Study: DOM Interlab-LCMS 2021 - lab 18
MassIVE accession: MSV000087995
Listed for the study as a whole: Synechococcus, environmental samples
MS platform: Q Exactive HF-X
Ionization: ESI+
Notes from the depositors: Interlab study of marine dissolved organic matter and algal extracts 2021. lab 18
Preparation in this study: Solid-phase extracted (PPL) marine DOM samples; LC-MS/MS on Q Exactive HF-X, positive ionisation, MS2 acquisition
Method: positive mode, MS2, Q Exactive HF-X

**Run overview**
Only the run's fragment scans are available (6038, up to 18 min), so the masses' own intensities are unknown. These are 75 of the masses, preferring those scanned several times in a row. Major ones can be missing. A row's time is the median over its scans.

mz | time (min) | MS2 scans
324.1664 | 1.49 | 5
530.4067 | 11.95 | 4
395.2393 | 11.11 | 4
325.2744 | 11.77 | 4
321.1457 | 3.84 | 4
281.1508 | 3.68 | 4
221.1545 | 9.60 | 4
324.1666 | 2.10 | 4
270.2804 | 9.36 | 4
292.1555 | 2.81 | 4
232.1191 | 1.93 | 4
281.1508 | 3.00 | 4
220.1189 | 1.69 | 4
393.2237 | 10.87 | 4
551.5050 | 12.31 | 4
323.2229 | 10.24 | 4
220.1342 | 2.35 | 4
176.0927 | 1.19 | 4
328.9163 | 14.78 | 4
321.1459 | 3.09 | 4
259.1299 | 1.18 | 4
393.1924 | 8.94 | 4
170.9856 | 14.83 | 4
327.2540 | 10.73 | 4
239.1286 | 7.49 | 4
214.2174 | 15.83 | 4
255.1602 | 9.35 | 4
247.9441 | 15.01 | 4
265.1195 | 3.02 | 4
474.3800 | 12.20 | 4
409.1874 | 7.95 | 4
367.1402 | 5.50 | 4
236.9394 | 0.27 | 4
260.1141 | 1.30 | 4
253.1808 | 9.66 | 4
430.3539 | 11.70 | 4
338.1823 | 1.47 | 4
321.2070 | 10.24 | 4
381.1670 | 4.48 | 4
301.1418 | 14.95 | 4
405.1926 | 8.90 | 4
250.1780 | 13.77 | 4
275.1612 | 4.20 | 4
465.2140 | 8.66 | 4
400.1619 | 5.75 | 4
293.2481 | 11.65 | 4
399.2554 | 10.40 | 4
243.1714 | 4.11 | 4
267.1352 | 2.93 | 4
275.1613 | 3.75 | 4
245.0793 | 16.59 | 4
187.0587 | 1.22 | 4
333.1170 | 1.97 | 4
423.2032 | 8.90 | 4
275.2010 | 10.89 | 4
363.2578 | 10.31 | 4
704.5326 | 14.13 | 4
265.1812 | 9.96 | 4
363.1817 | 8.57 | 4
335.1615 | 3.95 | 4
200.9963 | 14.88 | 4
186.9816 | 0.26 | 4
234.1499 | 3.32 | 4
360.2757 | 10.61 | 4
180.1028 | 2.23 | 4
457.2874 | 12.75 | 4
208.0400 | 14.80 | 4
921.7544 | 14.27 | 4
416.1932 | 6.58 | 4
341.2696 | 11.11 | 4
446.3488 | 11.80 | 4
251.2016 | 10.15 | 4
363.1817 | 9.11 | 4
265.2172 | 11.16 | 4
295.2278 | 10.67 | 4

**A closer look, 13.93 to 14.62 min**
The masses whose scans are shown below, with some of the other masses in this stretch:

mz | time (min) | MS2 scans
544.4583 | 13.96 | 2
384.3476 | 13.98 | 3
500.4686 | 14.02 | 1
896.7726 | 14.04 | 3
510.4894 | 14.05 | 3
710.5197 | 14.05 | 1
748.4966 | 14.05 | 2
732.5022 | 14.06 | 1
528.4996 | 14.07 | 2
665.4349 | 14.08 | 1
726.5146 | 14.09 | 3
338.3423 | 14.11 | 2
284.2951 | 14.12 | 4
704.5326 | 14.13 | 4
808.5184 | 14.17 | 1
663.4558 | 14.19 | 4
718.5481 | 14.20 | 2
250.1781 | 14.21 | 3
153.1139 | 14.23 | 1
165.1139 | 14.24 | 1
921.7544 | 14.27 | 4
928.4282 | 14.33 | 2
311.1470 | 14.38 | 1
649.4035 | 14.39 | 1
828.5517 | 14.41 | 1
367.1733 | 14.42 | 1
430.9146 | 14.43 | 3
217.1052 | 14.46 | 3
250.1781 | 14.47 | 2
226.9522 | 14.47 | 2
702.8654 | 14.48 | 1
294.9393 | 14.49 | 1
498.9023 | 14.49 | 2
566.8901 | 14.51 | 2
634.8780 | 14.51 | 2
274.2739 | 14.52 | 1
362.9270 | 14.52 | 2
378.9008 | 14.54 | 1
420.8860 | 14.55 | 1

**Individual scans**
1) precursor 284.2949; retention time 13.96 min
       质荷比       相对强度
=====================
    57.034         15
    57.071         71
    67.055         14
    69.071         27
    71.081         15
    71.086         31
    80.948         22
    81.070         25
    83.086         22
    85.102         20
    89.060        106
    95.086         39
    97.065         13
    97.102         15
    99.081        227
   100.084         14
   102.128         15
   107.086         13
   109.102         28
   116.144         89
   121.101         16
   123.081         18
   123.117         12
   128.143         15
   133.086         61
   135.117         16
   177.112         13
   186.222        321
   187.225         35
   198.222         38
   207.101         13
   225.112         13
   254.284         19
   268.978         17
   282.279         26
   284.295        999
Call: Fragment formulas: 186.222 C12H28N+, 116.144 C7H18N+, 99.081 C6H11O+, 57.071 C4H9+. Ion formula C18H38NO+; adduct and structure open. May be an in-source fragment. Confidence 0.91.

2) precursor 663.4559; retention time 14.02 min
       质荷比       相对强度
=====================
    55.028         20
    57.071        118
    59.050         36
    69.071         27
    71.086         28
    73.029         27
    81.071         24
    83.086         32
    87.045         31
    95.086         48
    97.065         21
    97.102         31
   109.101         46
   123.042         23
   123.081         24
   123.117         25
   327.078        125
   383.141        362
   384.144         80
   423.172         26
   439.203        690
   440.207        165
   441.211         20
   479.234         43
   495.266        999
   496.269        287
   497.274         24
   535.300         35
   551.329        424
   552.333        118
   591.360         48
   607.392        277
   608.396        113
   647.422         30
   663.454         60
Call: Assigned product ions: 551.329 C34H48O4P+, 495.266 C30H40O4P+, 439.203 C26H32O4P+, 383.141 C22H24O4P+. Level 3: C42H63O4P | [M+H]+ | Tris(2,4-di-tert-butylphenyl)phosphate or isomer | c1cc(C(C)(C)C)cc(C(C)(C)C)c1OP(=O)(Oc1ccc(C(C)(C)C)cc1C(C)(C)C)Oc1ccc(C(C)(C)C)cc1C(C)(C)C

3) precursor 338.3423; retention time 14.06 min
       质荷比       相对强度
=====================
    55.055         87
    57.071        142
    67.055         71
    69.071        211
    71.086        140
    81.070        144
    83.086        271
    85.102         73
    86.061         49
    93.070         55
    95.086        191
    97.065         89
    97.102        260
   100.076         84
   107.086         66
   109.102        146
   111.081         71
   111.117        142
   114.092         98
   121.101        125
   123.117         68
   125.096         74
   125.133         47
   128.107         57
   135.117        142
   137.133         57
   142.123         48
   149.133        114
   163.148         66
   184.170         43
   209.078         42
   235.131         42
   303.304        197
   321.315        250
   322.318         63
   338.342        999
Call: Assigned ions: 97.102 C7H13+, 83.086 C6H11+. [M+H]+ of FA 22:1 amide, C22H43NO; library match, given at the level the spectrum supports. The chain is known only by its carbons and double bonds.

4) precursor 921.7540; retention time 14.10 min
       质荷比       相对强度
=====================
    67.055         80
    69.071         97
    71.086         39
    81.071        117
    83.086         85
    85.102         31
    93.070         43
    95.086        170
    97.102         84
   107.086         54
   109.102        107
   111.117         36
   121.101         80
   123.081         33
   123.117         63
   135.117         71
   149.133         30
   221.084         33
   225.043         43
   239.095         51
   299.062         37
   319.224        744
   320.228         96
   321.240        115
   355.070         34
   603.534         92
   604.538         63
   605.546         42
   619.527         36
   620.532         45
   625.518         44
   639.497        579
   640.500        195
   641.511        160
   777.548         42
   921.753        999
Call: Fragments: 641.511 C39H70NaO5+, 319.224 C18H32NaO3+, 95.086 C7H11+, 81.071 C6H9+. Ion formula probably C57H102NaO7+.

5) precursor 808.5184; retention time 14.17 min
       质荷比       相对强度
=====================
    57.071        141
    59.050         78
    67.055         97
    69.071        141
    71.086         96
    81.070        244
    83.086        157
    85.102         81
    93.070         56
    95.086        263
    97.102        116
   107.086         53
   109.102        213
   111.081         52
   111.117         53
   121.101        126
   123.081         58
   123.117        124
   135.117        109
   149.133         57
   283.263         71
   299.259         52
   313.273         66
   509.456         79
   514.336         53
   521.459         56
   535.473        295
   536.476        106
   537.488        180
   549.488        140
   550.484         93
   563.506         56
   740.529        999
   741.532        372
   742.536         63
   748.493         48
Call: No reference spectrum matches. No formula scored well. Small ions: 109.102 C8H13+, 95.086 C7H11+, 83.086 C6H11+, 81.070 C6H9+, 57.071 C4H9+.

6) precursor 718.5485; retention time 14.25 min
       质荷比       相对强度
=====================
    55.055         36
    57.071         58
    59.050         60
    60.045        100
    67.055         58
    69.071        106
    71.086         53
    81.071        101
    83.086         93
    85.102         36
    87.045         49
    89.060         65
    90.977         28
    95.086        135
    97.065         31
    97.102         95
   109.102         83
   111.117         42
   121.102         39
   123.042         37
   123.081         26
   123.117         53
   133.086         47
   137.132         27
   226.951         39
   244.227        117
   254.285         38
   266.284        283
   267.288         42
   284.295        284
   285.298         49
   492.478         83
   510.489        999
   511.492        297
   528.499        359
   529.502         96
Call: Assigned product ions: 528.499 C32H66NO4+, 510.489 C32H64NO3+. Ion C39H76NO10+, likely [M+H]+ of C39H75NO10; structure open. Confidence 0.90.
Possible structures for C39H75NO10 [M+H]+ (probability):
0.16 CCCCCCCCCCCCCCCC(O)C(COC1OC(C(=O)OC)C(O)C(O)C1O)NC(=O)C(O)CCCCCCCCCCCC
0.84 not listed

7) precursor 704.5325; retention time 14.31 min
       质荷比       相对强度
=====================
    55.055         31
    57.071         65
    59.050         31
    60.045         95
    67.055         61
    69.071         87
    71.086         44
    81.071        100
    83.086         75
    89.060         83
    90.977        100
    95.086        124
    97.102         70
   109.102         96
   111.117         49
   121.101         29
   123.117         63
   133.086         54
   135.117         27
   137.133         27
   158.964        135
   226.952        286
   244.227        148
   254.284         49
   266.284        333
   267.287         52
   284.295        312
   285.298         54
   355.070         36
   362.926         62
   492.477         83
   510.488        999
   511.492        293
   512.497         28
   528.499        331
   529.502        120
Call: Fragment formulas: 528.499 C32H66NO4+, 510.488 C32H64NO3+, 284.295 C18H38NO+, 266.284 C18H36N+. [M+H]+ of C38H73NO10; a weak lead is Alpha-Galactouronosylceramide II, CCCCCCCCCCCCCCCC(O)C(COC1OC(C(=O)O)C(O)C(O)C1O)NC(=O)C(O)CCCCCCCCCCCC or something close to it. Confidence 0.65.

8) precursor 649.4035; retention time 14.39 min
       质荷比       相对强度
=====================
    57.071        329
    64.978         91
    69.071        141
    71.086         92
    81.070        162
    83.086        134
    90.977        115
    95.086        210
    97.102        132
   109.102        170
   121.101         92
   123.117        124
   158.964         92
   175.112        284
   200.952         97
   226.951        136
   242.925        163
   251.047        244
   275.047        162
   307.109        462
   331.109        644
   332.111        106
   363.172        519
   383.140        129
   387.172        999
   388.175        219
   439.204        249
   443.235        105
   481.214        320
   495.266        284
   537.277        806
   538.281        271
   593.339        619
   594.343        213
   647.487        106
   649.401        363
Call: Assigned ions: 593.339 C36H50O5P+, 537.277 C32H42O5P+, 387.172 C22H28O4P+, 331.109 C18H20O4P+. Ion formula probably C40H58O5P+. Confidence 0.59.

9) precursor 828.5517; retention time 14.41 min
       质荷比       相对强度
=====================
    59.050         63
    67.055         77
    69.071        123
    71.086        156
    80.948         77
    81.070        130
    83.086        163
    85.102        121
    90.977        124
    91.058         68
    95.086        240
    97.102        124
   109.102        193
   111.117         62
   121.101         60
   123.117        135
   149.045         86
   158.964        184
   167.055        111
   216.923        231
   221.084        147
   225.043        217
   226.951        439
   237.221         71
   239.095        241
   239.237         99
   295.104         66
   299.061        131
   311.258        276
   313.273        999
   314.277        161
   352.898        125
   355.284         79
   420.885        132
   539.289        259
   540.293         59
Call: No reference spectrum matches. No formula scored well. Small ions: 123.117 C9H15+, 109.102 C8H13+, 95.086 C7H11+, 83.086 C6H11+, 71.086 C5H11+.

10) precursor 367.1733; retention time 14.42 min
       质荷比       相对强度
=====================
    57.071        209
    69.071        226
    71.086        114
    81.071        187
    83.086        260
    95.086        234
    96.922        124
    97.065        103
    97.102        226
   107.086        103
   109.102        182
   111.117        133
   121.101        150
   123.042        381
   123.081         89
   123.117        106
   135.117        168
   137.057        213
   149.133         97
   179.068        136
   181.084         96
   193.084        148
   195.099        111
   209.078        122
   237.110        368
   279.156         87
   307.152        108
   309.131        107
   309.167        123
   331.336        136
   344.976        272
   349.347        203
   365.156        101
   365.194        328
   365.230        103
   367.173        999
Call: Ion formula probably C17H28NaO7+. The call may need more than this one scan. Confidence 0.67.

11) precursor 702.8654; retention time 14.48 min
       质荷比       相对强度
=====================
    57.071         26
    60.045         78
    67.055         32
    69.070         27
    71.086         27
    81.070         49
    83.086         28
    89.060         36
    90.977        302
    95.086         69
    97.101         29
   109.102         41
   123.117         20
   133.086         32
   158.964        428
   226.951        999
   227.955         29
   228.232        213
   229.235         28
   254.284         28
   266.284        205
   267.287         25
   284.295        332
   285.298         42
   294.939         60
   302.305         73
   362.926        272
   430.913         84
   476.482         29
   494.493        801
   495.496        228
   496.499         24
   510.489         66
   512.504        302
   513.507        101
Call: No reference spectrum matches. No formula scored well. Small ions: 95.086 C7H11+, 60.045 C2H6NO+.

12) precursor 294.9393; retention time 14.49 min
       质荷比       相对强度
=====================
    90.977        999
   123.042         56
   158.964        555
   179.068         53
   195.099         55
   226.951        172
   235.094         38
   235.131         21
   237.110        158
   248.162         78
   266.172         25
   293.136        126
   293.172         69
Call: Reads as salt cluster ion. Confidence 0.80.

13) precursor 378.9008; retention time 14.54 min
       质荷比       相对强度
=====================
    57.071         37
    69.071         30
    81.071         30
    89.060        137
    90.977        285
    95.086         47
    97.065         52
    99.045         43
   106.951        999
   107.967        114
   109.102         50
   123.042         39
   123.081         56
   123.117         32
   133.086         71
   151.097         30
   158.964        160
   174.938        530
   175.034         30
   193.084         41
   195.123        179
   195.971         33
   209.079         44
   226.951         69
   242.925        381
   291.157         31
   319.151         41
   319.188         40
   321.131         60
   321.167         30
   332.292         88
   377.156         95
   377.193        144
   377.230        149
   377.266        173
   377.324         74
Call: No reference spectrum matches. No formula scored well. Small ions: 109.102 C8H13+, 97.065 C6H9O+, 89.060 C4H9O2+.

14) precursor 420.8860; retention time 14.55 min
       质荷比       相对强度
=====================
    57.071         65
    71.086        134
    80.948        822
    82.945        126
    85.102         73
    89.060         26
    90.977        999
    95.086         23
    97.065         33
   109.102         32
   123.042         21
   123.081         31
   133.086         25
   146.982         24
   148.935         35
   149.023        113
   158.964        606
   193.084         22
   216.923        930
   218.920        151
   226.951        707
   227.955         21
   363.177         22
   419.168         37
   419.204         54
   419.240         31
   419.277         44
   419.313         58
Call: Reads as inorganic or metal-containing ion. Confidence 0.80.

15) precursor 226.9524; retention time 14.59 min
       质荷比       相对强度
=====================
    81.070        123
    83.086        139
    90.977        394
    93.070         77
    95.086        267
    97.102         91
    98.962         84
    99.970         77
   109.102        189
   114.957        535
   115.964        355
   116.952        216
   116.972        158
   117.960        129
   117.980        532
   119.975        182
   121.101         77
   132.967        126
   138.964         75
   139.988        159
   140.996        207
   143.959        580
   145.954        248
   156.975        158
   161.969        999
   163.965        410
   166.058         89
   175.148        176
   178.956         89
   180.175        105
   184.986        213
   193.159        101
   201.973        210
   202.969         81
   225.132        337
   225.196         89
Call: Reads as salt cluster ion. Confidence 0.80.

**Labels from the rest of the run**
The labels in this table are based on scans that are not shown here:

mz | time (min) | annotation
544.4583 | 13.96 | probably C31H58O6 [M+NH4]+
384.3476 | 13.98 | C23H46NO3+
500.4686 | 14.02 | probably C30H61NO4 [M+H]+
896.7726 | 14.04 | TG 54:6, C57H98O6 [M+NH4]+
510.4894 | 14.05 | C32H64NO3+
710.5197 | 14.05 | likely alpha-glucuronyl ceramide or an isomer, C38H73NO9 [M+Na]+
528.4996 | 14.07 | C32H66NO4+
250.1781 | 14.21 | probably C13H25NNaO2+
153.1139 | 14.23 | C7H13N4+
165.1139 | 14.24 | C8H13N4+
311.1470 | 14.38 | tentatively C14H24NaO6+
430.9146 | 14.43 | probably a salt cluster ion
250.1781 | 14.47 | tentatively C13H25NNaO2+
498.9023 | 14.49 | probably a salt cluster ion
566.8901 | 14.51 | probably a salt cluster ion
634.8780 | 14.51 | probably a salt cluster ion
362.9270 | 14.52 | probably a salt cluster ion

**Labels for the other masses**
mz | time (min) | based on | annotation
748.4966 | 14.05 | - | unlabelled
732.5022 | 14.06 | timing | probably [M+2Na-H]+ of the molecule that gives 710.5197 (likely alpha-glucuronyl ceramide or an isomer)
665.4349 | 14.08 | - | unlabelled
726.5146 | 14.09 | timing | probably [M+Na]+ of the molecule that gives 704.5326 (tentatively Alpha-Galactouronosylceramide II or an isomer)
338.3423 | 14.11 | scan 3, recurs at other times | putatively FA 22:1 amide, C22H43NO [M+H]+, usually a lab contaminant (perhaps background, or a peak's tail)
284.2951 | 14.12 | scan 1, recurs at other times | C18H38NO+ (perhaps background, or a peak's tail)
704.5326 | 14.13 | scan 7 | tentatively Alpha-Galactouronosylceramide II or an isomer, C38H73NO10 [M+H]+
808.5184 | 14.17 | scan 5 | unlabelled
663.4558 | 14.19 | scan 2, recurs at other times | tentatively Tris(2,4-di-tert-butylphenyl)phosphate or an isomer, C42H63O4P [M+H]+, usually a lab contaminant (perhaps background, or a peak's tail)
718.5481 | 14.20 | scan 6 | probably C39H75NO10 [M+H]+
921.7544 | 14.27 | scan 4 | tentatively C57H102NaO7+
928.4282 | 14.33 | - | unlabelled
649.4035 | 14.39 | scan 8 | tentatively C40H58O5P+
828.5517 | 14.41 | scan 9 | unlabelled
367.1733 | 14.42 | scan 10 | tentatively C17H28NaO7+
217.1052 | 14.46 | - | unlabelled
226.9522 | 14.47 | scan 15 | probably a salt cluster ion
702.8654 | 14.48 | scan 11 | unlabelled
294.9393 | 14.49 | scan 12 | probably a salt cluster ion
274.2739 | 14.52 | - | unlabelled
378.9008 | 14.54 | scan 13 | unlabelled
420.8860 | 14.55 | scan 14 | probably an inorganic or metal-containing ion

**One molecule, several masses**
- At 14.05 min, 2 masses probably come from one molecule, likely alpha-glucuronyl ceramide or an isomer (C38H73NO9): 710.5197 [M+Na]+ and 732.5022 [M+2Na-H]+.
- At 14.13 min, 2 masses probably come from one molecule, tentatively Alpha-Galactouronosylceramide II or an isomer (C38H73NO10): 704.5326 [M+H]+ and 726.5146 [M+Na]+.